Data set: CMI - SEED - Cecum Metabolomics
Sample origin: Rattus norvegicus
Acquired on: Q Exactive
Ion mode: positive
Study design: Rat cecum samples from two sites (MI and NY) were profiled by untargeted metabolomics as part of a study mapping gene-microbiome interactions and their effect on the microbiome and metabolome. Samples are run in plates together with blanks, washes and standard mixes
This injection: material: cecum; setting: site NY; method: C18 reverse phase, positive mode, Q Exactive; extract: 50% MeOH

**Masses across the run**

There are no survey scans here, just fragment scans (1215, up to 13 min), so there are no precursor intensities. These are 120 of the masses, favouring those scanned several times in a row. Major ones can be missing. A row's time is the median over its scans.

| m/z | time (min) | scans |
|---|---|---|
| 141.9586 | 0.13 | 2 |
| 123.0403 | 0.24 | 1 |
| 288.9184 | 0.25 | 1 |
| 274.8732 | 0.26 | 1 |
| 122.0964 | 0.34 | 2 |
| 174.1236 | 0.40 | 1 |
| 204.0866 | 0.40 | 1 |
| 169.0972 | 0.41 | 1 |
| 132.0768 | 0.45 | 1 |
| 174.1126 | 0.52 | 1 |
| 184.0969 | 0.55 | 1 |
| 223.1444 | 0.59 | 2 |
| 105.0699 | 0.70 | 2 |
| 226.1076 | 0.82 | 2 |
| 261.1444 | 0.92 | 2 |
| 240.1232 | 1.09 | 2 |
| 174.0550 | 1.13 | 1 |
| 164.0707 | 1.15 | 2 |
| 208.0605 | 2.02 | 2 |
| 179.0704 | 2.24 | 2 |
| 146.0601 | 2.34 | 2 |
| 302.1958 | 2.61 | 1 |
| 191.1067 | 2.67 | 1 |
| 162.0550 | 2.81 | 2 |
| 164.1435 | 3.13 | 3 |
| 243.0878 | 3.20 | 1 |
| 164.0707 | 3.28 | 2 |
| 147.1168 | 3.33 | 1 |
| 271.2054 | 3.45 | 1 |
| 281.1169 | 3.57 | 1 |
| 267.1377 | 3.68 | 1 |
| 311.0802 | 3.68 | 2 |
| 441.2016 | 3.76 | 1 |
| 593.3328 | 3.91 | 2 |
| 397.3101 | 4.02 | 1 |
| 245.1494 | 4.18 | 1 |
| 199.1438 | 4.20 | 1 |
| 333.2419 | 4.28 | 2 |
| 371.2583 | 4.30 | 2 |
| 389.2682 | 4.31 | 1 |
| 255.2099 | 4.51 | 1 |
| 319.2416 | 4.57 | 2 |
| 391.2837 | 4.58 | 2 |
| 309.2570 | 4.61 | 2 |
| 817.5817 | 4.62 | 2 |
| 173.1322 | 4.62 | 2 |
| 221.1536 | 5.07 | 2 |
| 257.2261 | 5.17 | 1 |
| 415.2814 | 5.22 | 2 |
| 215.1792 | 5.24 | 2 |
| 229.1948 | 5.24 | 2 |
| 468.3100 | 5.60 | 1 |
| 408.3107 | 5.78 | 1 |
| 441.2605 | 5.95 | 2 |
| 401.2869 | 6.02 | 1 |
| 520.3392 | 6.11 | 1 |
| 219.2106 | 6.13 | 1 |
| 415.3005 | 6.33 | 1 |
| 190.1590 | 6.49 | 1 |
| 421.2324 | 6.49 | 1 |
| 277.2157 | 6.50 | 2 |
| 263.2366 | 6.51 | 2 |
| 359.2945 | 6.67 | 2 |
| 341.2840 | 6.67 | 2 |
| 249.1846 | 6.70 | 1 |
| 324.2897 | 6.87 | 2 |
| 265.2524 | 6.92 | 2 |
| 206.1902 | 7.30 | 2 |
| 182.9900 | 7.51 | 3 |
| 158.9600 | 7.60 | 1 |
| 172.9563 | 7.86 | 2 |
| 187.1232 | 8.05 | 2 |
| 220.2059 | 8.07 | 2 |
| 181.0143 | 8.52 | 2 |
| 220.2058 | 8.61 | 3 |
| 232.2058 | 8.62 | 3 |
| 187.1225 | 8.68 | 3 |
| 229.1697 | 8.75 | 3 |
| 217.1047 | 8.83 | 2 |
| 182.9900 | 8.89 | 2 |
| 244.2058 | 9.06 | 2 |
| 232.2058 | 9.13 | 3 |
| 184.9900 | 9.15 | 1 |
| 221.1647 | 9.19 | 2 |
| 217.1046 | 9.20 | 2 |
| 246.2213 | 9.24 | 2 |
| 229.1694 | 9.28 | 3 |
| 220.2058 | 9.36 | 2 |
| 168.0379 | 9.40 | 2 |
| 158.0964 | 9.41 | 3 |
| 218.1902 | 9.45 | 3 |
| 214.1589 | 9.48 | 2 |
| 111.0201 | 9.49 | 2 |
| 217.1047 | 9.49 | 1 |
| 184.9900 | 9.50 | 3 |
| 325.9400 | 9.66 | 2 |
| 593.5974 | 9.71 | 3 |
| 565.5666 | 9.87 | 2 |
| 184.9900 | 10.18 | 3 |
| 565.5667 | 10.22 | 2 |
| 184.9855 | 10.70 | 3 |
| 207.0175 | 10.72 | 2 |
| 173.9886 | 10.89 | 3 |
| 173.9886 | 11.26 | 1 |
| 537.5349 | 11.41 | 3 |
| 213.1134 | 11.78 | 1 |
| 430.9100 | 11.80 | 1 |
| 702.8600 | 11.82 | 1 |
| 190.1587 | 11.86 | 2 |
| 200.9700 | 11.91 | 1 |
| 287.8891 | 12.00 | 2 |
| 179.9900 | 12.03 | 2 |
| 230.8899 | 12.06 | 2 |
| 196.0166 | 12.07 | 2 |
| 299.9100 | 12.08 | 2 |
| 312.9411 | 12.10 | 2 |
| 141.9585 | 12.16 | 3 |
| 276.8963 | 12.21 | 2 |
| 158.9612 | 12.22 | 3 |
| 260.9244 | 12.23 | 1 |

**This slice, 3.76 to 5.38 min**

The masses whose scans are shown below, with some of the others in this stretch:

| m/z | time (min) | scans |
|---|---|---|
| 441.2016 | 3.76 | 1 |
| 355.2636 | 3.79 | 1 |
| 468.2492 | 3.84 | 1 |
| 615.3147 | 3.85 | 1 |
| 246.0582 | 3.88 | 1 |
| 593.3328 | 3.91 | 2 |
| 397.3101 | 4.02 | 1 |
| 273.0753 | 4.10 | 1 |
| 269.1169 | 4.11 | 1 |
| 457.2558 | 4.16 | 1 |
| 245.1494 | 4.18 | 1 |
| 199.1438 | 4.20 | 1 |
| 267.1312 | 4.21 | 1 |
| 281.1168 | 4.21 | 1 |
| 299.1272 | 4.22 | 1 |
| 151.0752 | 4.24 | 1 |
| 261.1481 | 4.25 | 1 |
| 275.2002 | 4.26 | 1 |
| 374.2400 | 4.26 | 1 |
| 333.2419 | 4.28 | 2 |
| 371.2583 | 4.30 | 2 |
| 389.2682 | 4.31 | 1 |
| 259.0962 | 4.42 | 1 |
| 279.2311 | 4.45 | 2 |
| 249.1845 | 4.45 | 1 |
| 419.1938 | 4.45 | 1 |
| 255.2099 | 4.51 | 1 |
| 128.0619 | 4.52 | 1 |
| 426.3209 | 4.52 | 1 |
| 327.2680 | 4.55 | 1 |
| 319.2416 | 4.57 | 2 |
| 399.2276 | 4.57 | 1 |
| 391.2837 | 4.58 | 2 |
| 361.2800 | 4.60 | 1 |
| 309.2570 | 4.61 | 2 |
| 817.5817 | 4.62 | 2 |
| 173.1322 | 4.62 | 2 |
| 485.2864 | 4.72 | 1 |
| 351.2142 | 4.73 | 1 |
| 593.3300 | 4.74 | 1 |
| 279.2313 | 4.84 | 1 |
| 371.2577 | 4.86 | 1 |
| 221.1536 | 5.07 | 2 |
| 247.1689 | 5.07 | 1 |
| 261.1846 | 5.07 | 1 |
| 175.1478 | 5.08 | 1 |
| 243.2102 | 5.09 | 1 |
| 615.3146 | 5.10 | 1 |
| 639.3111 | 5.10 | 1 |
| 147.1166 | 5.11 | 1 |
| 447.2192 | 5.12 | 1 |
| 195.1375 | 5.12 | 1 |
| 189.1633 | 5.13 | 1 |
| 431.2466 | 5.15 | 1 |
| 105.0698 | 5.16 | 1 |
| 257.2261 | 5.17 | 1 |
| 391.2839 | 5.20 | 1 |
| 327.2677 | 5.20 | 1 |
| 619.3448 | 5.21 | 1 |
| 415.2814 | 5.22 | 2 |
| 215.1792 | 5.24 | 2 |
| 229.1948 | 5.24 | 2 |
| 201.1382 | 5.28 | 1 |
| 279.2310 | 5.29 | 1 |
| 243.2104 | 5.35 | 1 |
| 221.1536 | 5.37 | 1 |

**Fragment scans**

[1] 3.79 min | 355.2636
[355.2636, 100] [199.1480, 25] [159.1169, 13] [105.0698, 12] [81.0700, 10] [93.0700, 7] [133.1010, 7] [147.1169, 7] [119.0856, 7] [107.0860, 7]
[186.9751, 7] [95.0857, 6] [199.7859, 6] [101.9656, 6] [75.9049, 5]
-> Ion formula C24H35O2+; adduct and structure open.
Ranked candidates for C24H38O4 [M+H-2H2O]+:
Apocholic acid, CC(CCC(=O)O)C1CCC2=C3CCC4CC(O)CCC4(C)C3CC(O)C21C (7%)
3a,7k-chenodeoxy-cholic-acid, CC(CCC(=O)O)C1CCC2C3C(=O)CC4CC(O)CCC4(C)C3CCC12C (4%)
other (89%)
Peak formulas, by exact mass:
355.2636 = precursor
199.1480 = C15H19+
159.1169 = C12H15+
147.1169 = C11H15+
133.1010 = C10H13+
119.0856 = C9H11+
107.0860 = C8H11+
105.0698 = C8H9+
95.0857 = C7H11+
93.0700 = C7H9+
81.0700 = C6H9+

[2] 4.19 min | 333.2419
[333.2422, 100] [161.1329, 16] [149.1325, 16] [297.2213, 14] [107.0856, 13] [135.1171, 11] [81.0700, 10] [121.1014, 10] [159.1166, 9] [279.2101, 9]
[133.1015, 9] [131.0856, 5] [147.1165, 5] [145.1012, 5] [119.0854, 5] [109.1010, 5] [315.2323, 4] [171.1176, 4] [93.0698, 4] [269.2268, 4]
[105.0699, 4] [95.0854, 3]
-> Likely formula C21H32O3 ([M+H]+, ion C21H33O3+). Likely class: Steroids and steroid derivatives.
Ranked candidates for C21H32O3 [M+H]+:
CC12CCC3C(CCC4CC(O)CCC43C)C1CC=C2C(=O)CO (in silico) (10%)
Alfaxalone, CC(=O)C1CCC2C3CCC4CC(O)CCC4(C)C3C(=O)CC12C (7%)
CC(=O)C1=CC(O)C2C3CCC4CC(O)CCC4(C)C3CCC12C (6%)
CC(=O)C1CC2C3CCC4CC(O)CCC4(C)C3CCC2(C)C1=O (4%)
CC(=O)C12OC1CC1C3CCC4CC(O)CCC4(C)C3CCC12C (3%)
other (70%)
Peak formulas, by exact mass:
333.2422 = precursor
315.2323 = C21H31O2+ (H2O lost)
297.2213 = C21H29O+ (2 H2O lost)
279.2101 = C21H27+ (3 H2O lost)
269.2268 = C20H29+ (CH2O2 + H2O lost)
171.1176 = C13H15+
161.1329 = C12H17+
159.1166 = C12H15+
149.1325 = C11H17+
147.1165 = C11H15+
145.1012 = C11H13+
135.1171 = C10H15+
133.1015 = C10H13+
131.0856 = C10H11+
121.1014 = C9H13+
119.0854 = C9H11+
109.1010 = C8H13+
107.0856 = C8H11+
105.0699 = C8H9+
95.0854 = C7H11+
93.0698 = C7H9+
81.0700 = C6H9+

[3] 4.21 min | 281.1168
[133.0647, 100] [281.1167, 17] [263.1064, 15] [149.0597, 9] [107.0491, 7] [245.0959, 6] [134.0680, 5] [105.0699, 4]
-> Ion formula C18H17O3+; adduct and structure open.
Peak formulas, by exact mass:
281.1167 = precursor
263.1064 = C18H15O2+ (H2O lost)
245.0959 = C18H13O+ (2 H2O lost)
149.0597 = C9H9O2+
133.0647 = C9H9O+
107.0491 = C7H7O+

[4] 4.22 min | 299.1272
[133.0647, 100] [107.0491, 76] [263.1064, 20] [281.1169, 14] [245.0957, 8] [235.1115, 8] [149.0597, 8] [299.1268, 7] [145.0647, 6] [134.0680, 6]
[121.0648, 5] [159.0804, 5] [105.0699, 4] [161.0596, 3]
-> [M+H]+ of Enterolactone (C18H18O4); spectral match. Oc1cccc(CC2C(=O)OCC2Cc2cccc(O)c2)c1.
Peak formulas, by exact mass:
299.1268 = precursor
281.1169 = C18H17O3+ (H2O lost)
263.1064 = C18H15O2+ (2 H2O lost)
245.0957 = C18H13O+ (3 H2O lost)
235.1115 = C17H15O+ (CH2O2 + H2O lost)
161.0596 = C10H9O2+
159.0804 = C11H11O+
149.0597 = C9H9O2+
145.0647 = C10H9O+
133.0647 = C9H9O+
121.0648 = C8H9O+
107.0491 = C7H7O+
105.0699 = C8H9+

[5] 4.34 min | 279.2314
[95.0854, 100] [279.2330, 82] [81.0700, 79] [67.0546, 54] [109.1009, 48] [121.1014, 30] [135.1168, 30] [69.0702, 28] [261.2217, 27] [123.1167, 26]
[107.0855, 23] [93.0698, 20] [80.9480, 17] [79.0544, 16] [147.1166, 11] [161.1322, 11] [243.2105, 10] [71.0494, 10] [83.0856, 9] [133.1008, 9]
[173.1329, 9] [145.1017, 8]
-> Ion formula C18H31O2+; adduct and structure open.
Peak formulas, by exact mass:
279.2330 = precursor
261.2217 = C18H29O+ (H2O lost)
243.2105 = C18H27+ (2 H2O lost)
161.1322 = C12H17+
147.1166 = C11H15+
145.1017 = C11H13+
135.1168 = C10H15+
133.1008 = C10H13+
123.1167 = C9H15+
121.1014 = C9H13+
109.1009 = C8H13+
107.0855 = C8H11+
95.0854 = C7H11+
93.0698 = C7H9+
83.0856 = C6H11+
81.0700 = C6H9+
79.0544 = C6H7+
71.0494 = C4H7O+
69.0702 = C5H9+
67.0546 = C5H7+

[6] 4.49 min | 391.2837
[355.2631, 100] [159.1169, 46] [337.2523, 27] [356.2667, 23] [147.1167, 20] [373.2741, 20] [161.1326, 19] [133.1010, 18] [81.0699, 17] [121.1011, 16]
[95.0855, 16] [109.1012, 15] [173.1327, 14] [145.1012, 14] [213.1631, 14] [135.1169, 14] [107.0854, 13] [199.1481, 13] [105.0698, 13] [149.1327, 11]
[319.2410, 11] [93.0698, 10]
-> Likely formula C24H38O4 ([M+H]+, ion C24H39O4+).
Ranked candidates for C24H38O4 [M+H]+:
3beta,6beta-Dihydroxychol-4-en-24-oic Acid, CC(CCC(=O)O)C1CCC2C3CC(O)C4=CC(O)CCC4(C)C3CCC12C (6%)
3beta,7beta-Dihydroxychol-5-en-24-oic Acid, CC(CCC(=O)O)C1CCC2C3C(O)C=C4CC(O)CCC4(C)C3CCC12C (6%)
other (88%)
Peak formulas, by exact mass:
373.2741 = C24H37O3+ (H2O lost)
355.2631 = C24H35O2+ (2 H2O lost)
337.2523 = C24H33O+ (3 H2O lost)
319.2410 = C24H31+
213.1631 = C16H21+
199.1481 = C15H19+
173.1327 = C13H17+
161.1326 = C12H17+
159.1169 = C12H15+
149.1327 = C11H17+
147.1167 = C11H15+
145.1012 = C11H13+
135.1169 = C10H15+
133.1010 = C10H13+
121.1011 = C9H13+
109.1012 = C8H13+
107.0854 = C8H11+
105.0698 = C8H9+
95.0855 = C7H11+
93.0698 = C7H9+
81.0699 = C6H9+

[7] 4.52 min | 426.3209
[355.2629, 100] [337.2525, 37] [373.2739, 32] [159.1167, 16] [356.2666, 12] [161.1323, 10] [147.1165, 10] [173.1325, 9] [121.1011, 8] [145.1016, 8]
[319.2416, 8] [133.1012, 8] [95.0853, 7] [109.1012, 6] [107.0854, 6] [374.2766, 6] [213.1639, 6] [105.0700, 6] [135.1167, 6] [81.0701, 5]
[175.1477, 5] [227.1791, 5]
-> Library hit: cholic acid; C24H40O5; [M+NH4]+; C1(C(C)CCC(=O)O)CCC2C3C(O)CC4CC(O)CCC4(C)C3CC(O)C12C.
Peak formulas, by exact mass:
373.2739 = C24H37O3+ (2 H2O + NH3 lost)
355.2629 = C24H35O2+
337.2525 = C24H33O+
227.1791 = C17H23+
213.1639 = C16H21+
175.1477 = C13H19+
173.1325 = C13H17+
161.1323 = C12H17+
159.1167 = C12H15+
147.1165 = C11H15+
145.1016 = C11H13+
135.1167 = C10H15+
133.1012 = C10H13+
121.1011 = C9H13+
109.1012 = C8H13+
107.0854 = C8H11+
105.0700 = C8H9+
95.0853 = C7H11+
81.0701 = C6H9+

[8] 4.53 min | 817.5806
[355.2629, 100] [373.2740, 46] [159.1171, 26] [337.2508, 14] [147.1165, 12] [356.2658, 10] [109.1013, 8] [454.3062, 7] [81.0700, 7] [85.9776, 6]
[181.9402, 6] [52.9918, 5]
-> Ion formula C48H81O10+; adduct and structure open.
Peak formulas, by exact mass:
373.2740 = C24H37O3+
355.2629 = C24H35O2+
159.1171 = C12H15+
147.1165 = C11H15+
109.1013 = C8H13+
81.0700 = C6H9+

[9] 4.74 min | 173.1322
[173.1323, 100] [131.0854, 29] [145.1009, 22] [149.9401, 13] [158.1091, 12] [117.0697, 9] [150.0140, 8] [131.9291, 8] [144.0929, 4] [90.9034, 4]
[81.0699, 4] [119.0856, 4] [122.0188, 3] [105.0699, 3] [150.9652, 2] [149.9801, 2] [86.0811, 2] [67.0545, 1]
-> Ion formula C13H17+; adduct and structure open.
Ranked candidates for C13H18O [M+H-H2O]+:
4,6,7-trimethyl-1,2,3,4-tetrahydronaphthalen-1-ol, Cc1cc2c(cc1C)C(O)CCC2C (10%)
2,2,4,7-tetramethyl-1,3-dihydroinden-1-ol, Cc1ccc(C)c2c1CC(C)(C)C2O (4%)
other (86%)
Peak formulas, by exact mass:
173.1323 = precursor
158.1091 = C12H14+•
145.1009 = C11H13+ (C2H4 lost)
144.0929 = C11H12+•
131.0854 = C10H11+ (C3H6 lost)
119.0856 = C9H11+ (C4H6 lost)
117.0697 = C9H9+ (C4H8 lost)
105.0699 = C8H9+ (C5H8 lost)
81.0699 = C6H9+ (C7H8 lost)
67.0545 = C5H7+

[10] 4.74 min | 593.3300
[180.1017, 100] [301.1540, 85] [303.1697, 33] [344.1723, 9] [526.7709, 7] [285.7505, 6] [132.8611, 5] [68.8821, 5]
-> Likely formula C33H44N4O6 ([M+H]+, ion C33H45N4O6+). Likely class: Tetrapyrroles and derivatives.
Peak formulas, by exact mass:
303.1697 = C17H23N2O3+
301.1540 = C17H21N2O3+
180.1017 = C10H14NO2+

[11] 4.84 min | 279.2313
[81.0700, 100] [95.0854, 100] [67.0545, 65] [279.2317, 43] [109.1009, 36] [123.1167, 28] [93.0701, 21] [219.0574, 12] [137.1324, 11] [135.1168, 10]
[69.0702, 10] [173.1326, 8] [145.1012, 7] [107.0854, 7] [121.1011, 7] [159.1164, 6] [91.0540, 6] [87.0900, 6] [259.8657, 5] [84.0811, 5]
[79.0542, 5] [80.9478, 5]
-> Ion formula C18H31O2+; adduct and structure open. Likely class: Fatty Acyls.
Peak formulas, by exact mass:
279.2317 = precursor
145.1012 = C11H13+
137.1324 = C10H17+
135.1168 = C10H15+
123.1167 = C9H15+
121.1011 = C9H13+
109.1009 = C8H13+
107.0854 = C8H11+
95.0854 = C7H11+
93.0701 = C7H9+
91.0540 = C7H7+
81.0700 = C6H9+
79.0542 = C6H7+
69.0702 = C5H9+
67.0545 = C5H7+

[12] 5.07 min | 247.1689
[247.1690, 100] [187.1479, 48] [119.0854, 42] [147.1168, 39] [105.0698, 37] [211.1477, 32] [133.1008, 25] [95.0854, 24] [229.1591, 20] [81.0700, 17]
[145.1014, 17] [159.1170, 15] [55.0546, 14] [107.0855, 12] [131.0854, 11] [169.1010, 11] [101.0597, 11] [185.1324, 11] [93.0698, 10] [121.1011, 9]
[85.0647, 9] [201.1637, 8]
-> Ion formula C16H23O2+; adduct and structure open.
Peak formulas, by exact mass:
247.1690 = precursor
229.1591 = C16H21O+ (H2O lost)
211.1477 = C16H19+ (2 H2O lost)
201.1637 = C15H21+ (CH2O2 lost)
187.1479 = C14H19+ (C2H4O2 lost)
185.1324 = C14H17+ (C2H6O2 lost)
169.1010 = C13H13+
159.1170 = C12H15+ (C4H8O2 lost)
147.1168 = C11H15+
145.1014 = C11H13+
133.1008 = C10H13+
131.0854 = C10H11+
121.1011 = C9H13+
119.0854 = C9H11+
107.0855 = C8H11+
105.0698 = C8H9+
101.0597 = C5H9O2+
95.0854 = C7H11+
93.0698 = C7H9+
85.0647 = C5H9O+
81.0700 = C6H9+
55.0546 = C4H7+

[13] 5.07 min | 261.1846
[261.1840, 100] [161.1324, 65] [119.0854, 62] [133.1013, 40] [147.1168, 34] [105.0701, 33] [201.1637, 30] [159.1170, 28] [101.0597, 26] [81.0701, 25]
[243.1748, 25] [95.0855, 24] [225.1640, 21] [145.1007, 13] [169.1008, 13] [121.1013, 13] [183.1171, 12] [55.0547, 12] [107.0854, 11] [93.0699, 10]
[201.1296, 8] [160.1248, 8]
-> Ion formula C17H25O2+; adduct and structure open.
Peak formulas, by exact mass:
261.1840 = precursor
243.1748 = C17H23O+ (H2O lost)
225.1640 = C17H21+ (2 H2O lost)
201.1637 = C15H21+ (C2H4O2 lost)
183.1171 = C14H15+
161.1324 = C12H17+
160.1248 = C12H16+•
159.1170 = C12H15+
147.1168 = C11H15+
145.1007 = C11H13+
133.1013 = C10H13+
121.1013 = C9H13+
119.0854 = C9H11+
107.0854 = C8H11+
105.0701 = C8H9+
101.0597 = C5H9O2+
95.0855 = C7H11+
93.0699 = C7H9+
81.0701 = C6H9+
55.0547 = C4H7+

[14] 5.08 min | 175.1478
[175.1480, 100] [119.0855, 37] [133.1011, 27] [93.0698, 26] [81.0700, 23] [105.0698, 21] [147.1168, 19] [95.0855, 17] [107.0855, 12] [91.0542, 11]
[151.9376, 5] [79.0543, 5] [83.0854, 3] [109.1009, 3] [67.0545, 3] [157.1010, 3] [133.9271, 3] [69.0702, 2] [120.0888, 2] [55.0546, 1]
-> Ion formula C13H19+; adduct and structure open.
Peak formulas, by exact mass:
175.1480 = precursor
147.1168 = C11H15+ (C2H4 lost)
133.1011 = C10H13+ (C3H6 lost)
119.0855 = C9H11+ (C4H8 lost)
109.1009 = C8H13+ (C5H6 lost)
107.0855 = C8H11+ (C5H8 lost)
105.0698 = C8H9+ (C5H10 lost)
95.0855 = C7H11+ (C6H8 lost)
93.0698 = C7H9+ (C6H10 lost)
91.0542 = C7H7+ (C6H12 lost)
83.0854 = C6H11+ (C7H8 lost)
81.0700 = C6H9+ (C7H10 lost)
79.0543 = C6H7+ (C7H12 lost)
69.0702 = C5H9+
67.0545 = C5H7+

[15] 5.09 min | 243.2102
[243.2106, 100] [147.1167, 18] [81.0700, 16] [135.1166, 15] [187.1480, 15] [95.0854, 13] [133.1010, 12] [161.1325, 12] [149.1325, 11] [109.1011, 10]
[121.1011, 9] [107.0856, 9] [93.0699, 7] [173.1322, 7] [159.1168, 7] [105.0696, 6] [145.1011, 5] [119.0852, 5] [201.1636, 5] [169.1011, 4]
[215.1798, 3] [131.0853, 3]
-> Ion formula C18H27+; adduct and structure open.
Peak formulas, by exact mass:
243.2106 = precursor
215.1798 = C16H23+ (C2H4 lost)
201.1636 = C15H21+ (C3H6 lost)
187.1480 = C14H19+ (C4H8 lost)
173.1322 = C13H17+ (C5H10 lost)
161.1325 = C12H17+ (C6H10 lost)
159.1168 = C12H15+ (C6H12 lost)
149.1325 = C11H17+ (C7H10 lost)
147.1167 = C11H15+ (C7H12 lost)
145.1011 = C11H13+ (C7H14 lost)
135.1166 = C10H15+
133.1010 = C10H13+
131.0853 = C10H11+
121.1011 = C9H13+
119.0852 = C9H11+
109.1011 = C8H13+
107.0856 = C8H11+
105.0696 = C8H9+
95.0854 = C7H11+
93.0699 = C7H9+
81.0700 = C6H9+

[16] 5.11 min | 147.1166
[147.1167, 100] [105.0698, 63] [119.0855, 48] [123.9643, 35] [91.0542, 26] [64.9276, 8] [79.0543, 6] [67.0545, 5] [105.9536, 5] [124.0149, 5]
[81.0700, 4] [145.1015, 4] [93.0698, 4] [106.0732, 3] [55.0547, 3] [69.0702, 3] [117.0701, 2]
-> Ion formula C11H15+; adduct and structure open.
Peak formulas, by exact mass:
147.1167 = precursor
119.0855 = C9H11+ (C2H4 lost)
105.0698 = C8H9+ (C3H6 lost)
93.0698 = C7H9+ (C4H6 lost)
91.0542 = C7H7+ (C4H8 lost)
81.0700 = C6H9+ (C5H6 lost)
79.0543 = C6H7+ (C5H8 lost)
69.0702 = C5H9+ (C6H6 lost)
67.0545 = C5H7+ (C6H8 lost)
55.0547 = C4H7+ (C7H8 lost)

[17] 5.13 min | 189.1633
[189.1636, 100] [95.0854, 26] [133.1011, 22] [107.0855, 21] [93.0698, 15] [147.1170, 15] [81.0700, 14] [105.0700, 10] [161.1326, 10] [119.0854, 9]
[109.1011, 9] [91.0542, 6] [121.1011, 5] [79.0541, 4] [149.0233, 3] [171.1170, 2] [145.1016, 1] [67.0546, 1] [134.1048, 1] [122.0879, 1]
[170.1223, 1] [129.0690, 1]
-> Ion formula C14H21+; adduct and structure open.
Peak formulas, by exact mass:
189.1636 = precursor
161.1326 = C12H17+ (C2H4 lost)
147.1170 = C11H15+ (C3H6 lost)
145.1016 = C11H13+ (C3H8 lost)
133.1011 = C10H13+ (C4H8 lost)
121.1011 = C9H13+ (C5H8 lost)
119.0854 = C9H11+ (C5H10 lost)
109.1011 = C8H13+ (C6H8 lost)
107.0855 = C8H11+ (C6H10 lost)
105.0700 = C8H9+ (C6H12 lost)
95.0854 = C7H11+ (C7H10 lost)
93.0698 = C7H9+ (C7H12 lost)
91.0542 = C7H7+ (C7H14 lost)
81.0700 = C6H9+
79.0541 = C6H7+
67.0546 = C5H7+

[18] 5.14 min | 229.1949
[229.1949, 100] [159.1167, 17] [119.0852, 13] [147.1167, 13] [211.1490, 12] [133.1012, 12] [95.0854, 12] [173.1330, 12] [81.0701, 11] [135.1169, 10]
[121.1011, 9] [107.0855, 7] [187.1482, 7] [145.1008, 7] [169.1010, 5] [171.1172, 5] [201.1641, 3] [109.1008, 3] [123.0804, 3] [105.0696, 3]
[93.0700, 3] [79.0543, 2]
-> Ion formula C17H25+; adduct and structure open.
Peak formulas, by exact mass:
229.1949 = precursor
201.1641 = C15H21+ (C2H4 lost)
187.1482 = C14H19+ (C3H6 lost)
173.1330 = C13H17+ (C4H8 lost)
171.1172 = C13H15+ (C4H10 lost)
159.1167 = C12H15+ (C5H10 lost)
147.1167 = C11H15+ (C6H10 lost)
145.1008 = C11H13+ (C6H12 lost)
135.1169 = C10H15+ (C7H10 lost)
133.1012 = C10H13+ (C7H12 lost)
121.1011 = C9H13+
119.0852 = C9H11+
109.1008 = C8H13+
107.0855 = C8H11+
105.0696 = C8H9+
95.0854 = C7H11+
93.0700 = C7H9+
81.0701 = C6H9+
79.0543 = C6H7+

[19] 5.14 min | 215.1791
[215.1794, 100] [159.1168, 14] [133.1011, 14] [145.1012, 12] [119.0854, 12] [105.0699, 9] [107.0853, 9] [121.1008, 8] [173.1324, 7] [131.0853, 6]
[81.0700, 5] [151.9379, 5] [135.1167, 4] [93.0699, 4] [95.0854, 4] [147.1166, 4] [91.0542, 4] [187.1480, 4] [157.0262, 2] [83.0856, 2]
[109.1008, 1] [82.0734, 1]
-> Ion formula C16H23+; adduct and structure open.
Peak formulas, by exact mass:
215.1794 = precursor
187.1480 = C14H19+ (C2H4 lost)
173.1324 = C13H17+ (C3H6 lost)
159.1168 = C12H15+ (C4H8 lost)
147.1166 = C11H15+ (C5H8 lost)
145.1012 = C11H13+ (C5H10 lost)
135.1167 = C10H15+ (C6H8 lost)
133.1011 = C10H13+ (C6H10 lost)
131.0853 = C10H11+ (C6H12 lost)
121.1008 = C9H13+ (C7H10 lost)
119.0854 = C9H11+ (C7H12 lost)
109.1008 = C8H13+
107.0853 = C8H11+
105.0699 = C8H9+
95.0854 = C7H11+
93.0699 = C7H9+
91.0542 = C7H7+
83.0856 = C6H11+
81.0700 = C6H9+

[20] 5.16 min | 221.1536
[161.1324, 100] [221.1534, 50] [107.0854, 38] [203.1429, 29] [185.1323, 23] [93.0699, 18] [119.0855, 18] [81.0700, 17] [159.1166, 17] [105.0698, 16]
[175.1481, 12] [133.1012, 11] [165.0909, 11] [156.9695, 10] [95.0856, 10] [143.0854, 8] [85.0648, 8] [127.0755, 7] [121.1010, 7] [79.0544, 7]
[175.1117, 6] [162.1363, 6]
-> Ion formula C14H21O2+; adduct and structure open.
Peak formulas, by exact mass:
221.1534 = precursor
203.1429 = C14H19O+ (H2O lost)
185.1323 = C14H17+ (2 H2O lost)
175.1481 = C13H19+ (CH2O2 lost)
175.1117 = C12H15O+ (C2H6O lost)
165.0909 = C10H13O2+ (C4H8 lost)
161.1324 = C12H17+ (C2H4O2 lost)
159.1166 = C12H15+ (C2H6O2 lost)
143.0854 = C11H11+
133.1012 = C10H13+ (C4H8O2 lost)
127.0755 = C7H11O2+ (C7H10 lost)
121.1010 = C9H13+
119.0855 = C9H11+
107.0854 = C8H11+
105.0698 = C8H9+
95.0856 = C7H11+
93.0699 = C7H9+
85.0648 = C5H9O+
81.0700 = C6H9+
79.0544 = C6H7+

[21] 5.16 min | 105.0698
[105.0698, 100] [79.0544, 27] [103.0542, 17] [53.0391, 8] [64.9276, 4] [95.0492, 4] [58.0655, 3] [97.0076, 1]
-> Ion formula C8H9+; adduct and structure open.
Peak formulas, by exact mass:
105.0698 = precursor
79.0544 = C6H7+ (C2H2 lost)
53.0391 = C4H5+ (C4H4 lost)

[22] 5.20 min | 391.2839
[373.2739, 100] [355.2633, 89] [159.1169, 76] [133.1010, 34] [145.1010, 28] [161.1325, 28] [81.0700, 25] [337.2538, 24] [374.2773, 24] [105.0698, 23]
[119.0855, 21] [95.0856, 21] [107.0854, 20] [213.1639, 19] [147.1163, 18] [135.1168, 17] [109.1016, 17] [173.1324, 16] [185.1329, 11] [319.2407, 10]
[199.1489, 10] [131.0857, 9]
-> Ion formula C24H39O4+; adduct and structure open.
Peak formulas, by exact mass:
373.2739 = C24H37O3+ (H2O lost)
355.2633 = C24H35O2+ (2 H2O lost)
213.1639 = C16H21+
199.1489 = C15H19+
185.1329 = C14H17+
173.1324 = C13H17+
161.1325 = C12H17+
159.1169 = C12H15+
147.1163 = C11H15+
145.1010 = C11H13+
135.1168 = C10H15+
133.1010 = C10H13+
131.0857 = C10H11+
119.0855 = C9H11+
109.1016 = C8H13+
107.0854 = C8H11+
105.0698 = C8H9+
95.0856 = C7H11+
81.0700 = C6H9+

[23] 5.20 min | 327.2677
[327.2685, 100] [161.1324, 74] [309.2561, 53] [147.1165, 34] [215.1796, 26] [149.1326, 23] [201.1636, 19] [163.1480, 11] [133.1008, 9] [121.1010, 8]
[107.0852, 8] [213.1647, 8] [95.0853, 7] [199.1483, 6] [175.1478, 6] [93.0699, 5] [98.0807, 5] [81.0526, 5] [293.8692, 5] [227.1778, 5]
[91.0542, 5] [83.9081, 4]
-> Ion formula C23H35O+; adduct and structure open. Likely class: Steroids and steroid derivatives.
Ranked candidates for C23H34O [M+H]+:
C=C1C=CCC23CCC4C(CCC5CC(O)CCC54C)C2CCC13 (7%)
C#CC(C)C1CCC2C3CC=C4CC(O)CCC4(C)C3CCC12C (6%)
CC1CC(O)CC2CCC3=C4CCC5CCCCC5C4=CCC3C12 (3%)
other (84%)
Peak formulas, by exact mass:
327.2685 = precursor
215.1796 = C16H23+
213.1647 = C16H21+
201.1636 = C15H21+
199.1483 = C15H19+
175.1478 = C13H19+
163.1480 = C12H19+
161.1324 = C12H17+
149.1326 = C11H17+
147.1165 = C11H15+
133.1008 = C10H13+
121.1010 = C9H13+
107.0852 = C8H11+
95.0853 = C7H11+
93.0699 = C7H9+
91.0542 = C7H7+

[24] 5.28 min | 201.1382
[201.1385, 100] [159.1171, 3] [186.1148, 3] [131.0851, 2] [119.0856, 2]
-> Likely formula C13H16N2 ([M+H]+, ion C13H17N2+).
Ranked candidates for C13H16N2 [M+H]+:
tetrahydrozoline, c1ccc2c(c1)CCCC2C1=NCCN1 (38%)
3-[1-(2,3-dimethylphenyl)propyl]diazete, CCC(C1=CN=N1)c1cccc(C)c1C (11%)
other (51%)
Peak formulas, by exact mass:
201.1385 = precursor
186.1148 = C12H14N2+•
159.1171 = C12H15+ (CH2N2 lost)
131.0851 = C10H11+ (C3H6N2 lost)
119.0856 = C9H11+ (C4H6N2 lost)

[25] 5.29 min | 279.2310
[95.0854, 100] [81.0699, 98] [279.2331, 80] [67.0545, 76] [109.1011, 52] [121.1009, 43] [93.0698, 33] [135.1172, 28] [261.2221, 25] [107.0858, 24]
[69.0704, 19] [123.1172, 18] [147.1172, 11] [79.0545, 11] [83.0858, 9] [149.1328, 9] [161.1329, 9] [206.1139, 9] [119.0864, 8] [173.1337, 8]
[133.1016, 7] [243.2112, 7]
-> Ion formula C18H31O2+; adduct and structure open.
Peak formulas, by exact mass:
279.2331 = precursor
261.2221 = C18H29O+ (H2O lost)
243.2112 = C18H27+ (2 H2O lost)
161.1329 = C12H17+
149.1328 = C11H17+
147.1172 = C11H15+
135.1172 = C10H15+
133.1016 = C10H13+
123.1172 = C9H15+
121.1009 = C9H13+
119.0864 = C9H11+
109.1011 = C8H13+
107.0858 = C8H11+
95.0854 = C7H11+
93.0698 = C7H9+
83.0858 = C6H11+
81.0699 = C6H9+
79.0545 = C6H7+
69.0704 = C5H9+
67.0545 = C5H7+

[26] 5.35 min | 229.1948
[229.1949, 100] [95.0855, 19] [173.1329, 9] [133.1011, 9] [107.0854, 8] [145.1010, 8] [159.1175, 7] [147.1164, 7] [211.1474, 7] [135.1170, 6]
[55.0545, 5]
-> Ion formula C17H25+; adduct and structure open.
Peak formulas, by exact mass:
229.1949 = precursor
173.1329 = C13H17+ (C4H8 lost)
159.1175 = C12H15+ (C5H10 lost)
147.1164 = C11H15+ (C6H10 lost)
145.1010 = C11H13+ (C6H12 lost)
135.1170 = C10H15+ (C7H10 lost)
133.1011 = C10H13+ (C7H12 lost)
107.0854 = C8H11+
95.0855 = C7H11+
55.0545 = C4H7+

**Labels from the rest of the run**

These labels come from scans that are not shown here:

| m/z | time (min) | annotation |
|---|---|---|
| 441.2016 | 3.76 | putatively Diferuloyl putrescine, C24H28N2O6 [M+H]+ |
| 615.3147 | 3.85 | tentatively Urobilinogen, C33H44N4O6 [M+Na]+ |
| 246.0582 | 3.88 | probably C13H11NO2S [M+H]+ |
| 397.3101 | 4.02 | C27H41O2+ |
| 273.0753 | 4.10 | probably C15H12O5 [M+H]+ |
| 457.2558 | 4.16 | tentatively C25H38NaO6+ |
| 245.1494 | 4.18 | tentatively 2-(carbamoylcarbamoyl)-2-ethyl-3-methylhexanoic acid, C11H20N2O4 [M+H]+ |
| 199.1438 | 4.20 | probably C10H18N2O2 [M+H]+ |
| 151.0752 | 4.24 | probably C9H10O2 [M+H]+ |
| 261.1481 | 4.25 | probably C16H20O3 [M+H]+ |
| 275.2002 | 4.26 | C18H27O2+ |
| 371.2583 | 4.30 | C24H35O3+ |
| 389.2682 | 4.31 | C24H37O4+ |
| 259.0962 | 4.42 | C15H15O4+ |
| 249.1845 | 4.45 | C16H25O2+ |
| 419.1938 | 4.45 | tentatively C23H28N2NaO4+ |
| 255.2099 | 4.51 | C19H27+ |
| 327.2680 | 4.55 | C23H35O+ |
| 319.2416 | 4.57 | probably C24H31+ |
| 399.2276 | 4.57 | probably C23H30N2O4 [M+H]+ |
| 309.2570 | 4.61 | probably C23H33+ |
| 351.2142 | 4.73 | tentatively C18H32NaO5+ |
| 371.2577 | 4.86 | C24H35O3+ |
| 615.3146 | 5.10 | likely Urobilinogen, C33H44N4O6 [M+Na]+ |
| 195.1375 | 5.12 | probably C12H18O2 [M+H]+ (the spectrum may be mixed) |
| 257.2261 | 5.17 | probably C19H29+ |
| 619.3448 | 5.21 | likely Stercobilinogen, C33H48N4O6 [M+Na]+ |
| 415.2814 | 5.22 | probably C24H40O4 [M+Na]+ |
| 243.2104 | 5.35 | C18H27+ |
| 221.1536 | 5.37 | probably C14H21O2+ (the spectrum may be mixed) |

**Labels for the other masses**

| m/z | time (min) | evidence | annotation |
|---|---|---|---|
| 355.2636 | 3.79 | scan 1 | C24H35O2+ |
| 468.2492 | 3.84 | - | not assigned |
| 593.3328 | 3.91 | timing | probably [M+H]+ of the molecule that gives 615.3147 (tentatively Urobilinogen) |
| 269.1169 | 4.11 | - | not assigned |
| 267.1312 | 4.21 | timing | probably [M+Na]+ of the molecule that gives 245.1494 (C11H20N2O4) |
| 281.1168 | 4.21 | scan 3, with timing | probably [M+H-H2O]+ of the molecule that gives 299.1272 (putatively Enterolactone) |
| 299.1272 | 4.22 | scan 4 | putatively Enterolactone, C18H18O4 [M+H]+ |
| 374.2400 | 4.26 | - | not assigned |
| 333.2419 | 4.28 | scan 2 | probably C21H32O3 [M+H]+ |
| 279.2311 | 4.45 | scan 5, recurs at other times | C18H31O2+ (perhaps background, or a peak's tail) |
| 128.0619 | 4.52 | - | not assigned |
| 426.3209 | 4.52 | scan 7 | putatively cholic acid, C24H40O5 [M+NH4]+ |
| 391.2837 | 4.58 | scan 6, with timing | probably [M+H-H2O]+ of the molecule that gives 426.3209 (putatively cholic acid) |
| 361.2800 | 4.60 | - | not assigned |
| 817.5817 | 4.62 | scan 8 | C48H81O10+ |
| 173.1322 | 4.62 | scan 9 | C13H17+ |
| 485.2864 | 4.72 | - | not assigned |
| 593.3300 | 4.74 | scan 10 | probably C33H44N4O6 [M+H]+ |
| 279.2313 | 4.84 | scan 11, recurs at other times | C18H31O2+ (perhaps background, or a peak's tail) |
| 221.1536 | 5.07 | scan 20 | C14H21O2+ |
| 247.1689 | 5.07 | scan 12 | C16H23O2+ |
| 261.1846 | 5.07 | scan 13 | C17H25O2+ |
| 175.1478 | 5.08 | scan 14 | C13H19+ |
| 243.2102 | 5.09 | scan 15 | C18H27+ |
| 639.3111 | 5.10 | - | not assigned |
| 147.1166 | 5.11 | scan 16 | C11H15+ |
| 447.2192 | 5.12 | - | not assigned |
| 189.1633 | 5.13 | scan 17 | C14H21+ |
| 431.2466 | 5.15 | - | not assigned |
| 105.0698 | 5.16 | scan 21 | C8H9+ |
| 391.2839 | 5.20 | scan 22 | C24H39O4+ |
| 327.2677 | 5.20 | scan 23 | C23H35O+ |
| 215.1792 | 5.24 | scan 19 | C16H23+ |
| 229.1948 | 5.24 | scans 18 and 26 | C17H25+ |
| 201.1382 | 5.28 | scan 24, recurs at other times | probably C13H16N2 [M+H]+ (perhaps background, or a peak's tail) |
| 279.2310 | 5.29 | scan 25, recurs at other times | C18H31O2+ (perhaps background, or a peak's tail) |

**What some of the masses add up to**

- At 3.85 min, 2 masses probably come from one molecule, tentatively Urobilinogen (C33H44N4O6): 615.3147 [M+Na]+ and 593.3328 [M+H]+.
- At 4.18 min, 2 masses probably come from one molecule, tentatively 2-(carbamoylcarbamoyl)-2-ethyl-3-methylhexanoic acid (C11H20N2O4): 245.1494 [M+H]+ and 267.1312 [M+Na]+.
- At 4.22 min, 2 masses probably come from one molecule, putatively Enterolactone (C18H18O4): 299.1272 [M+H]+ and 281.1168 [M+H-H2O]+.
- At 4.52 min, 2 masses probably come from one molecule, putatively cholic acid (C24H40O5): 426.3209 [M+NH4]+ and 391.2837 [M+H-H2O]+.